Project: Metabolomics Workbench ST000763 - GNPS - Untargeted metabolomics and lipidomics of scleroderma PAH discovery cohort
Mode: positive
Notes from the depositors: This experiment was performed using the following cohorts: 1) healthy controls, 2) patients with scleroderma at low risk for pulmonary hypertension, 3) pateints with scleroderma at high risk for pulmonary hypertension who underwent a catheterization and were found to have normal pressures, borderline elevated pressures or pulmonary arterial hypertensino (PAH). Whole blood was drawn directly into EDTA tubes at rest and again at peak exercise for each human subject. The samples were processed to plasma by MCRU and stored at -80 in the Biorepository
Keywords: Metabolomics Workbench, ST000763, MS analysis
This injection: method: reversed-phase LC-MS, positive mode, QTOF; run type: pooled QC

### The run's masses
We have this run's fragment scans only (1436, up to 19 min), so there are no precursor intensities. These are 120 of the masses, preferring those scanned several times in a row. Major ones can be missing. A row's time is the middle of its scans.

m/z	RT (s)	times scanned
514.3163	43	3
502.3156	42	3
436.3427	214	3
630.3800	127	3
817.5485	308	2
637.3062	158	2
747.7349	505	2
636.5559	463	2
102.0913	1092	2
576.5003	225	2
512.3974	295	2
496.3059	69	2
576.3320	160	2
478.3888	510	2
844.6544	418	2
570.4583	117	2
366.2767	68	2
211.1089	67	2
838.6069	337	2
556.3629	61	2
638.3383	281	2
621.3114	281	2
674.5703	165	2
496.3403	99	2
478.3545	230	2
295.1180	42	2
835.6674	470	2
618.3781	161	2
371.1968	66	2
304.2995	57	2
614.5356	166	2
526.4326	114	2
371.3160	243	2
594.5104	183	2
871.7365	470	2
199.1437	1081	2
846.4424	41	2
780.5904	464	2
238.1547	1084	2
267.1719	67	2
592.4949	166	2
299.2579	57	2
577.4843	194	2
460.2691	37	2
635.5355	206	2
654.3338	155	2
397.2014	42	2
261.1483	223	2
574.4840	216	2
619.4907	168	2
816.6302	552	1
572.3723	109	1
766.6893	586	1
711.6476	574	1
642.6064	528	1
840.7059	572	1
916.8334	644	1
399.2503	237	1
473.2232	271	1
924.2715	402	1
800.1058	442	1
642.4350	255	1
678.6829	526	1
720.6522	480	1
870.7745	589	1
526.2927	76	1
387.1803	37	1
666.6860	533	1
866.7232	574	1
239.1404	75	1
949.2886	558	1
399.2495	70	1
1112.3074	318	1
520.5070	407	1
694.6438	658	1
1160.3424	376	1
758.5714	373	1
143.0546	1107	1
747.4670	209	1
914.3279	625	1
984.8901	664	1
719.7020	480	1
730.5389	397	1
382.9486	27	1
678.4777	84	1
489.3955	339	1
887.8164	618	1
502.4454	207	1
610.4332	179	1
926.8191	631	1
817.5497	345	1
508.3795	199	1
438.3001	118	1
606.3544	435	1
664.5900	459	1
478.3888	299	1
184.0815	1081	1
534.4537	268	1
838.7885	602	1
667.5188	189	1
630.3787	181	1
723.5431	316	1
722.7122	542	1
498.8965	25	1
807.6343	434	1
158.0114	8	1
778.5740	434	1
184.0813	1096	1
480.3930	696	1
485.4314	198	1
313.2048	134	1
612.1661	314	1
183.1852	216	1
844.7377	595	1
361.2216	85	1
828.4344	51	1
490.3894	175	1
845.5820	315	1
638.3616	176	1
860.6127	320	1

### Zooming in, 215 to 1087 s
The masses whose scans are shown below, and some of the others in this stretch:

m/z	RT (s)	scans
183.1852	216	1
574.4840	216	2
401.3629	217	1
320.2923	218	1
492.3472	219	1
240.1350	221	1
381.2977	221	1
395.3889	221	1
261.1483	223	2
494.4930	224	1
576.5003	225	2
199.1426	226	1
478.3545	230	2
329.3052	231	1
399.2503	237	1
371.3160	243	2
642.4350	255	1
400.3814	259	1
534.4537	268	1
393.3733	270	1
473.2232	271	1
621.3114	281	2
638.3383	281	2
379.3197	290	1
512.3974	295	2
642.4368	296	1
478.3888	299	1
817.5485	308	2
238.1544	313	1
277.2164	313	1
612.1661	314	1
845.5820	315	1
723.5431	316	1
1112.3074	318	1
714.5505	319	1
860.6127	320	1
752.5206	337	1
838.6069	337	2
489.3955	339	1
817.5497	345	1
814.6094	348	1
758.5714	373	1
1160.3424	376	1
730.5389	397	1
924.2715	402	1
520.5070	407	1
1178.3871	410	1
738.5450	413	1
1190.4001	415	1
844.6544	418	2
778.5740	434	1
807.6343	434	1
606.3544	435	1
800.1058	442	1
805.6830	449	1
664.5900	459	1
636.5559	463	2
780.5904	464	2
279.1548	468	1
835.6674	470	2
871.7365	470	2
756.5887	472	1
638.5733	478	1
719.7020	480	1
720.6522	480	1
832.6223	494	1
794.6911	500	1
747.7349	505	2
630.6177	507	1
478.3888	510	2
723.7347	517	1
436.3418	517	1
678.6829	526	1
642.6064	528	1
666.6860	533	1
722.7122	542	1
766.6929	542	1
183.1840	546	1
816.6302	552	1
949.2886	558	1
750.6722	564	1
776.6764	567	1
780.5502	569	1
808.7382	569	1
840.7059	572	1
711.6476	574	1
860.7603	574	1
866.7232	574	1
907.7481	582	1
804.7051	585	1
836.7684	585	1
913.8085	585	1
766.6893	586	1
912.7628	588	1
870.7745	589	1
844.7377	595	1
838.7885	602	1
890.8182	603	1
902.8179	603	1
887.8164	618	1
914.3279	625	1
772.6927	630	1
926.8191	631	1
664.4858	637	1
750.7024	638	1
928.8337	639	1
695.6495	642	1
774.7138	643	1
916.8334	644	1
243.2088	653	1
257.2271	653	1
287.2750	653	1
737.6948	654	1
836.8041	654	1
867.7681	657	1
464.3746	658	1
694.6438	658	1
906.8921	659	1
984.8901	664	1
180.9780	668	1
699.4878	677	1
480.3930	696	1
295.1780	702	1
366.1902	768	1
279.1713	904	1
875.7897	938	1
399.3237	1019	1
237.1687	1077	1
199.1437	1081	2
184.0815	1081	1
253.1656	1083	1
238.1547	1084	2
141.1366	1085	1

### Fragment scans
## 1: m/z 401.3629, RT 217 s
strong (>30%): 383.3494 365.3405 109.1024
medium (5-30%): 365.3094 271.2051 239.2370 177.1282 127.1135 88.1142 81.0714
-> Tentative composition C24H49O4+. This ion alone may not settle the call.
Peaks:
- 177.1282 C12H17O+
- 239.2370 C16H31O+ (loss of C8H18O3)
- 365.3405 C24H45O2+ (loss of 2 H2O)
- 383.3494 C24H47O3+ (loss of H2O)

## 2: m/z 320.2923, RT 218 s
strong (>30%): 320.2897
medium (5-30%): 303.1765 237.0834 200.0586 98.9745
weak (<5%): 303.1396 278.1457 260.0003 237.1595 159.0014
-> Tentative composition C19H39NNaO+. This ion alone may not settle the call.

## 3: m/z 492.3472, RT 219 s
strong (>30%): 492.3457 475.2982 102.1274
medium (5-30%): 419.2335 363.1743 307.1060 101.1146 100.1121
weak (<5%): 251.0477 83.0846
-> Fragments with one fitting formula: 102.1274 C6H16N+, 100.1121 C6H14N+, 83.0846 C6H11+.

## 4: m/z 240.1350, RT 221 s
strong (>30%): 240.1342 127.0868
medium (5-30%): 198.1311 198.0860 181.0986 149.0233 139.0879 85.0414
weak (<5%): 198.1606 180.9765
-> Unknown.

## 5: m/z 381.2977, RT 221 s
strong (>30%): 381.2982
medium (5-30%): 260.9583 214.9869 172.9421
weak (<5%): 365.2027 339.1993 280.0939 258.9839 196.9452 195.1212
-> Composition C21H42NaO4+; not identified further. This ion alone may not settle the call.

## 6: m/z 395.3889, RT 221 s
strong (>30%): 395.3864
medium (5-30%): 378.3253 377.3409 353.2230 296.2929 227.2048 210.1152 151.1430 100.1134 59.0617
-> Composition C26H51O2+; not identified further. This scan alone may not settle the call.

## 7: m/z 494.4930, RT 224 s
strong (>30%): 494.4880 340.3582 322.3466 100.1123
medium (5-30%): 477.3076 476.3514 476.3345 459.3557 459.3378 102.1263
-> Tentative composition C32H64NO2+. This scan alone may not settle the call.
Peaks:
- 100.1123 C6H14N+
- 322.3466 C22H44N+ (loss of C10H20O2)
- 340.3582 C22H46NO+ (loss of C10H18O)
- 494.4880 C32H64NO2+ (precursor)

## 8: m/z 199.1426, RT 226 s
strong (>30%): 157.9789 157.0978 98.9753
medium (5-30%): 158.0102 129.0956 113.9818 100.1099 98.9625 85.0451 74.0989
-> Unknown.

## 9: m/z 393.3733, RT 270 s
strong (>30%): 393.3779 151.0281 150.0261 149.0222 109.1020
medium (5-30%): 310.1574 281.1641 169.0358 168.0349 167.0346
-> Fragments with one fitting formula: 109.1020 C8H13+.

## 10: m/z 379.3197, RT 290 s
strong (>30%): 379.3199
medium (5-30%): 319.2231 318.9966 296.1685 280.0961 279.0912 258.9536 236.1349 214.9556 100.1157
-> Composition C22H44NaO3+; not identified further. This ion alone may not settle the call.

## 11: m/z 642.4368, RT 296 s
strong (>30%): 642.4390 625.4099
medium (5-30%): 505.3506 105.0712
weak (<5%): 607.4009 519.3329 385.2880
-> Tentative composition C38H60NO7+.
Peaks:
- 505.3506 C30H49O6+ (loss of C8H11NO)
- 519.3329 C30H47O7+ (loss of C8H13N)
- 625.4099 C38H57O7+ (loss of NH3)
- 642.4390 C38H60NO7+ (precursor)
Ranked candidates for C38H56O7 [M+NH4]+:
- CCCCCCCCCCCCCCCC(=O)OCC(O)C1OC(c2ccc(C)cc2)OC2COC(c3ccc(C)cc3)OC21 (in silico) (10%)
- not listed (90%)

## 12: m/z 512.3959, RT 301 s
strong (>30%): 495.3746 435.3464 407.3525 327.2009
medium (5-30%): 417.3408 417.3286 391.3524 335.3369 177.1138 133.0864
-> Composition C29H54NO6+; not identified further. This scan alone may not settle the call.

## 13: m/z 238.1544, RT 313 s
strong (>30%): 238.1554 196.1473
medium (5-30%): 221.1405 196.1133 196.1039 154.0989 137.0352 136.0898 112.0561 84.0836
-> Tentative composition C12H20N3O2+. This scan alone may not settle the call.

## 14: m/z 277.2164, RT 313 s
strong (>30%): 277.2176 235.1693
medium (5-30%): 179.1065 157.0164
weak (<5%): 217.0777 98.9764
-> Precursor loses C3H6 to 235.1693. Tentative formulas, best first: C18H29O2+ 0.30.

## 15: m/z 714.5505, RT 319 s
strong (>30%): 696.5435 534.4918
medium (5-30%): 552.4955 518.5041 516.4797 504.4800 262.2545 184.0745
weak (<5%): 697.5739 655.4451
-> Tentatively the lipid HexCer 34:2;O3 (C40H75NO9, [M+H]+).
Peaks:
- 262.2545 C18H32N+
- 504.4800 C33H62NO2+
- 516.4797 C34H62NO2+ (loss of C6H14O7)
- 534.4918 C34H64NO3+ (loss of C6H12O6)
- 552.4955 C34H66NO4+ (loss of C6H10O5)
- 696.5435 C40H74NO8+ (loss of H2O)

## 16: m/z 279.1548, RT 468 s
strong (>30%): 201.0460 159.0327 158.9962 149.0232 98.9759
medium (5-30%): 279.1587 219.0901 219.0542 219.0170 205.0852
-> Likely calcium adduct ion: CaC10H27N2O4+.

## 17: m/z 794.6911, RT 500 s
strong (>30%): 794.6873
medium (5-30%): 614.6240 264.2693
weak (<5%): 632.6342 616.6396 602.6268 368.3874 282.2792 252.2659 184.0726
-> Precursor loses C6H10O5 to 632.6342, C6H12O6 to 614.6240.

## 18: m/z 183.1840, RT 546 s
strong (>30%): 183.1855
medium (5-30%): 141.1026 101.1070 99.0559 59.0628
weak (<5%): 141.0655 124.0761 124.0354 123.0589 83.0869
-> Fragments with one fitting formula: 101.1070 C5H13N2+.

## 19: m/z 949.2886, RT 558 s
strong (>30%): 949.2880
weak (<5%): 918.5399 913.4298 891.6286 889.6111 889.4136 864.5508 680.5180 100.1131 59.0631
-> Fragments with one fitting formula: 100.1131 C6H14N+.

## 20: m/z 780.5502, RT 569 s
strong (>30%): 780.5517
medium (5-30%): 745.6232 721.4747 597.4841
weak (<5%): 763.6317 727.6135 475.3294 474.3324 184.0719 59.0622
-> Tentative composition C42H80NNaO8P+. This scan alone may not settle the call.
Peaks:
- 721.4747 C39H71NaO8P+ (loss of C3H9N)
- 780.5517 C42H80NNaO8P+ (precursor)

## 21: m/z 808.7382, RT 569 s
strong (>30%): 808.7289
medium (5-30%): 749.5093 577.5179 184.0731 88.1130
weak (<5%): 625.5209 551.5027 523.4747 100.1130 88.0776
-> Fragments with one fitting formula: 100.1130 C6H14N+, 88.1130 C5H14N+.

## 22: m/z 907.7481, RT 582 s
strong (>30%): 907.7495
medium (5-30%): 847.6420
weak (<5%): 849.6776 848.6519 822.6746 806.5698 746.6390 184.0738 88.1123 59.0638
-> Tentative composition C57H99N2O6+. This ion alone may not settle the call.

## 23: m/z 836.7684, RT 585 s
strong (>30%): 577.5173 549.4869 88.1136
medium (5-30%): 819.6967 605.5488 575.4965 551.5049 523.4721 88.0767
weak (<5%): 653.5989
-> Composition C52H102NO6+; not identified further.
Peaks:
- 523.4721 C33H63O4+
- 549.4869 C35H65O4+
- 551.5049 C35H67O4+
- 577.5173 C37H69O4+
- 605.5488 C39H73O4+

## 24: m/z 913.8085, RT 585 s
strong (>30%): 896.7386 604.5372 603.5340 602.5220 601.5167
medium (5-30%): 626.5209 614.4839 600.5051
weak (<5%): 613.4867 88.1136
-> Composition C58H106NO6+; not identified further. What was isolated is the M+1 isotope of that ion.

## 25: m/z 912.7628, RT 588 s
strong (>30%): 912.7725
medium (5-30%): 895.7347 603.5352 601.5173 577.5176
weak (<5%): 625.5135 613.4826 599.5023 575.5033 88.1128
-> Tentative composition C57H102NO7+.
Peaks:
- 575.5033 C37H67O4+
- 577.5176 C37H69O4+
- 599.5023 C39H67O4+
- 601.5173 C39H69O4+
- 603.5352 C39H71O4+
- 613.4826 C39H65O5+
- 895.7347 C57H99O7+ (loss of NH3)
- 912.7725 C57H102NO7+ (precursor)

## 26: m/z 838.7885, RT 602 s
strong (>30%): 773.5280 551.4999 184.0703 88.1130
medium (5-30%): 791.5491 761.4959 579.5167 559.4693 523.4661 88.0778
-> Fragments with one fitting formula: 88.1130 C5H14N+.

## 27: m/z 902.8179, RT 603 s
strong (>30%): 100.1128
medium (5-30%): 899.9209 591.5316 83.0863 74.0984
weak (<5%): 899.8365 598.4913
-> Tentative composition C57H108NO6+.
Peaks:
- 83.0863 C6H11+
- 591.5316 C38H71O4+

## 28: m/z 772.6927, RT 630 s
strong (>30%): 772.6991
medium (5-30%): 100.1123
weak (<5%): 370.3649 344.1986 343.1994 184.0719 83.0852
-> Fragments with one fitting formula: 100.1123 C6H14N+, 83.0852 C6H11+.

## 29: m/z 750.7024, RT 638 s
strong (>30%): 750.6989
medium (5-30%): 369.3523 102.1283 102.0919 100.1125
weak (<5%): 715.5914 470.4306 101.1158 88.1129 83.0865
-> Fragments with one fitting formula: 102.1283 C6H16N+, 102.0919 C5H12NO+, 100.1125 C6H14N+, 88.1129 C5H14N+, 83.0865 C6H11+. Tentative formulas, best first: C47H92NO5+ 0.23.

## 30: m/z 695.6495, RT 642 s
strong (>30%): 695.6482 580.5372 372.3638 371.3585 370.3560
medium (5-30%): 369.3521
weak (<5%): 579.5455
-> Tentative formulas, best first: C43H87N2O2S+ 0.11.

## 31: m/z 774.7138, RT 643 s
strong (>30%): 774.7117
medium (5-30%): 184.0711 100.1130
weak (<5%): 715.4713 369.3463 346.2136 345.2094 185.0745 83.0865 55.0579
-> Fragments with one fitting formula: 100.1130 C6H14N+, 83.0865 C6H11+.

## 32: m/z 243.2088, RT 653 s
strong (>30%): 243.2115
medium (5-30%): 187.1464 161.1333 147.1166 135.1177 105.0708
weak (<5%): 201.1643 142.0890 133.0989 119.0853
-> Precursor loses C4H8 to 187.1464. Fragments with one fitting formula: 147.1166 C11H15+, 135.1177 C10H15+, 119.0853 C9H11+.

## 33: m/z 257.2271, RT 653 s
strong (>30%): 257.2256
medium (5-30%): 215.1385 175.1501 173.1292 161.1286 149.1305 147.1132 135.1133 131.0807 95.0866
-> Composition C19H29+; not identified further. This scan alone may not settle the call.

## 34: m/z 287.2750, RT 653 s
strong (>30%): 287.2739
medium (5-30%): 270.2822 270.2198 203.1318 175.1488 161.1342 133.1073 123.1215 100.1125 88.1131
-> Tentative composition C21H35+. This scan alone may not settle the call.

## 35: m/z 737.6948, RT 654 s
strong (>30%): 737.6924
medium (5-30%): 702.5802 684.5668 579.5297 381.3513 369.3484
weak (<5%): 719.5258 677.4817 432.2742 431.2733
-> Tentative composition C49H89N2O2+. This ion alone may not settle the call.

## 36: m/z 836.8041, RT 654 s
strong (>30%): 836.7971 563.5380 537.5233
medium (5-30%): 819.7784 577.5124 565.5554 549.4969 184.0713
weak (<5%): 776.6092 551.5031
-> Precursor loses NH3 to 819.7784. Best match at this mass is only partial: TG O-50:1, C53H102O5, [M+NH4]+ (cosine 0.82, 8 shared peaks).

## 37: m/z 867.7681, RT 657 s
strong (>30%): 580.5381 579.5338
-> Tentative composition C53H103O8+. This scan alone may not settle the call.

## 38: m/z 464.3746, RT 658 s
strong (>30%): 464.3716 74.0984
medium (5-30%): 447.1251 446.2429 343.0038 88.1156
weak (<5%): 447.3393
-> Tentative composition C28H50NO4+. This scan alone may not settle the call.

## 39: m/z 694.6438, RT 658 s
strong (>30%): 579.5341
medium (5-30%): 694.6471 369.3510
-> Tentative composition C47H84NO2+.
Peaks:
- 369.3510 C27H45+
- 579.5341 C40H69NO+•
- 694.6471 C47H84NO2+ (precursor)

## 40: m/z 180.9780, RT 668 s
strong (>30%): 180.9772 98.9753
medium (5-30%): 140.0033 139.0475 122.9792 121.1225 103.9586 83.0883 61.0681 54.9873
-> Likely inorganic or metal-containing ion. This scan alone may not settle the call.

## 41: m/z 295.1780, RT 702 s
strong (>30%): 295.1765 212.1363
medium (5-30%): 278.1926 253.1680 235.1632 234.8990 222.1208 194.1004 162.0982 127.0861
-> Precursor loses C2H2O to 253.1680.

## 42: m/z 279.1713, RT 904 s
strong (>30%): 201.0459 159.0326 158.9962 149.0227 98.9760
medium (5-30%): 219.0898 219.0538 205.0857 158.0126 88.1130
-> Tentative composition C15H23N2O3+. This spectrum alone may not be enough to confirm it. Much of the strong signal is not assigned to this ion.

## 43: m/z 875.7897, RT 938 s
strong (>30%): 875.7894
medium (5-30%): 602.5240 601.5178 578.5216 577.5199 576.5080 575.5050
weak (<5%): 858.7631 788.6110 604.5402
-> Tentative composition C55H104NO6+.

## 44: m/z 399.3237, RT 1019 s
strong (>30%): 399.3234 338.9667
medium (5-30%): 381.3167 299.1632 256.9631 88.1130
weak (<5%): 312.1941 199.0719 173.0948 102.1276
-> Fragments with one fitting formula: 102.1276 C6H16N+, 88.1130 C5H14N+.

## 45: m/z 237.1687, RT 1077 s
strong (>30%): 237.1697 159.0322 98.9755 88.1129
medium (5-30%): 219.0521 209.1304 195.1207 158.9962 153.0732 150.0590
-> Precursor loses C3H6 to 195.1207. Fragments with one fitting formula: 88.1129 C5H14N+.

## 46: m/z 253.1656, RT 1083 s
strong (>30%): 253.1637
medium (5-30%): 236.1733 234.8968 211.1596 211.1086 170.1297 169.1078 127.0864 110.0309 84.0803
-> Possibly a dimer of the ion at 127.0864. Fragments with one fitting formula: 84.0803 C5H10N+. Often a marker: 84.0803 (lysine or pipecolate immonium); isomers are possible.

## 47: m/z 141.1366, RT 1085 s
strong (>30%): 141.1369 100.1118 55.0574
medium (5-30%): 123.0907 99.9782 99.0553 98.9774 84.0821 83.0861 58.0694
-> Fragments with one fitting formula: 100.1118 C6H14N+.

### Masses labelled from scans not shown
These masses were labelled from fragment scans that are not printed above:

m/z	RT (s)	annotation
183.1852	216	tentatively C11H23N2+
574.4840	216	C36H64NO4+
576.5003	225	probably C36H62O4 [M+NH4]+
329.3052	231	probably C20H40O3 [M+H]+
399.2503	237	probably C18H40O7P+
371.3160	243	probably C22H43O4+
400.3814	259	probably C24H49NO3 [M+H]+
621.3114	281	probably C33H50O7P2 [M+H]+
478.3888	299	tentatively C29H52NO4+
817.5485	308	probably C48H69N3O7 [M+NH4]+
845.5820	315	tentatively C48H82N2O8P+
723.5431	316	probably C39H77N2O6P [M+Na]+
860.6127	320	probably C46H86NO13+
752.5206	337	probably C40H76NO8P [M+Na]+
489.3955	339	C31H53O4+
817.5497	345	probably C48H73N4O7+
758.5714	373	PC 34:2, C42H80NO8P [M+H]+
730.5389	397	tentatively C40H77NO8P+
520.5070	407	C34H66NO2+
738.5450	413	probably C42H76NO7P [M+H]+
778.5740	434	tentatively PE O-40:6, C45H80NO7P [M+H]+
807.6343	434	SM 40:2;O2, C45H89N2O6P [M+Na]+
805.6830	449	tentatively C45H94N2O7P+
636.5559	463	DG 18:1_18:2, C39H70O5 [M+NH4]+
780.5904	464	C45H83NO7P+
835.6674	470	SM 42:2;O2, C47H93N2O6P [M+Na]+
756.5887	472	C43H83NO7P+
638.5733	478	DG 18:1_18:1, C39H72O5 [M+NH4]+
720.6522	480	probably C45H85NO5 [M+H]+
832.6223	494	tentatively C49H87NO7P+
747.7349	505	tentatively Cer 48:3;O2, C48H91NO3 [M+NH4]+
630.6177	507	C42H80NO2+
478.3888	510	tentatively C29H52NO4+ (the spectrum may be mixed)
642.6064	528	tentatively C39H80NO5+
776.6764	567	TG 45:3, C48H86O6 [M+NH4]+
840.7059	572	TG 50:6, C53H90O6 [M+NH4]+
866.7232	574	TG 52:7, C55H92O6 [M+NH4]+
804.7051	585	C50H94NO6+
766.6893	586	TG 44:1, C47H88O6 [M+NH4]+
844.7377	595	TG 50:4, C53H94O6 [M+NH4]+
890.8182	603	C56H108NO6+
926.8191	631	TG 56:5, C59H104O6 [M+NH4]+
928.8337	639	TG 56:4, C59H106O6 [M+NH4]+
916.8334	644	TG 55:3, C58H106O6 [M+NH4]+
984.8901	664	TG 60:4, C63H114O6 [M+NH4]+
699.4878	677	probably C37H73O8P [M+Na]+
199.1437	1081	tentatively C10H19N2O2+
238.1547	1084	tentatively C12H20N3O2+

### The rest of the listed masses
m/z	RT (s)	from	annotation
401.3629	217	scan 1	tentatively C24H49O4+
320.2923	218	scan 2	tentatively C19H39NNaO+
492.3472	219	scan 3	unlabelled
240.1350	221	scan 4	unlabelled
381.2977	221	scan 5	probably C21H42NaO4+
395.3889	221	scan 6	probably C26H51O2+
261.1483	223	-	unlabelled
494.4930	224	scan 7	tentatively C32H64NO2+
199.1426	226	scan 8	unlabelled
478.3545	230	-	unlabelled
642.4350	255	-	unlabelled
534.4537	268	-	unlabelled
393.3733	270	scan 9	unlabelled
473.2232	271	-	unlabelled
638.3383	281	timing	probably [M+NH4]+ of the molecule that gives 621.3114 (C33H50O7P2)
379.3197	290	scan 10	probably C22H44NaO3+
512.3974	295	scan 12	probably C29H54NO6+
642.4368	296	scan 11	tentatively C38H60NO7+
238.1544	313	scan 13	tentatively C12H20N3O2+
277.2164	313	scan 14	unlabelled
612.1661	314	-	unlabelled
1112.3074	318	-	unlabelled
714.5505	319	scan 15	tentatively HexCer 34:2;O3, C40H75NO9 [M+H]+
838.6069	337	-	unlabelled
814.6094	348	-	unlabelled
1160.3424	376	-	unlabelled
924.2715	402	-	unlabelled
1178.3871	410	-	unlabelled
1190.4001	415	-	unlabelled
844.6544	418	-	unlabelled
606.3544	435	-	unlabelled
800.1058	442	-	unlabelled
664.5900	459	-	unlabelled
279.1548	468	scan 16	probably a calcium adduct ion
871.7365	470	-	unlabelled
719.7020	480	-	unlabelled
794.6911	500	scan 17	unlabelled
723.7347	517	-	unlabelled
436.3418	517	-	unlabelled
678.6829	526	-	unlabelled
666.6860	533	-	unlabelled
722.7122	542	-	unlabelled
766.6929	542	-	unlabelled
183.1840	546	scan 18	unlabelled
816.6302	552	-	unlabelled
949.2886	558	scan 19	unlabelled
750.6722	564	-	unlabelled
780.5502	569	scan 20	tentatively C42H80NNaO8P+
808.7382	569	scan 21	unlabelled
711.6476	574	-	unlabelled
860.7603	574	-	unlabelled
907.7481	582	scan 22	tentatively C57H99N2O6+
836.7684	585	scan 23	C52H102NO6+
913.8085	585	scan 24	perhaps an isotope peak of C58H106NO6+
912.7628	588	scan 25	tentatively C57H102NO7+
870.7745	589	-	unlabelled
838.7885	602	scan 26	unlabelled
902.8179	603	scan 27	tentatively C57H108NO6+
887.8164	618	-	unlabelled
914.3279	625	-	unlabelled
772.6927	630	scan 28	unlabelled
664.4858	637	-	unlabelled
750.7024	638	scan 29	unlabelled
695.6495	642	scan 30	unlabelled
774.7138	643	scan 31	unlabelled
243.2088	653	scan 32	unlabelled
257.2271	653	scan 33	probably C19H29+
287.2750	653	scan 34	tentatively C21H35+
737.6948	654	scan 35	tentatively C49H89N2O2+
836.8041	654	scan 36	unlabelled
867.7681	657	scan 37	tentatively C53H103O8+
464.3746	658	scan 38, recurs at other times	tentatively C28H50NO4+ (perhaps background, or a peak's tail)
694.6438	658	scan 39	tentatively C47H84NO2+
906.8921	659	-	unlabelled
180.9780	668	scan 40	probably an inorganic or metal-containing ion
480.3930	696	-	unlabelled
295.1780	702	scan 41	unlabelled
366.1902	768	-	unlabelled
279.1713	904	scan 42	tentatively C15H23N2O3+ (the spectrum may be mixed)
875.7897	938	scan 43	perhaps an isotope peak of C55H104NO6+
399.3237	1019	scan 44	unlabelled
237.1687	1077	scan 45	unlabelled
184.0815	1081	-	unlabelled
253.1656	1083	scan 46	unlabelled
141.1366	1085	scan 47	unlabelled

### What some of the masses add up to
- At 281 s, 2 masses probably come from one molecule, C33H50O7P2: 621.3114 [M+H]+ and 638.3383 [M+NH4]+.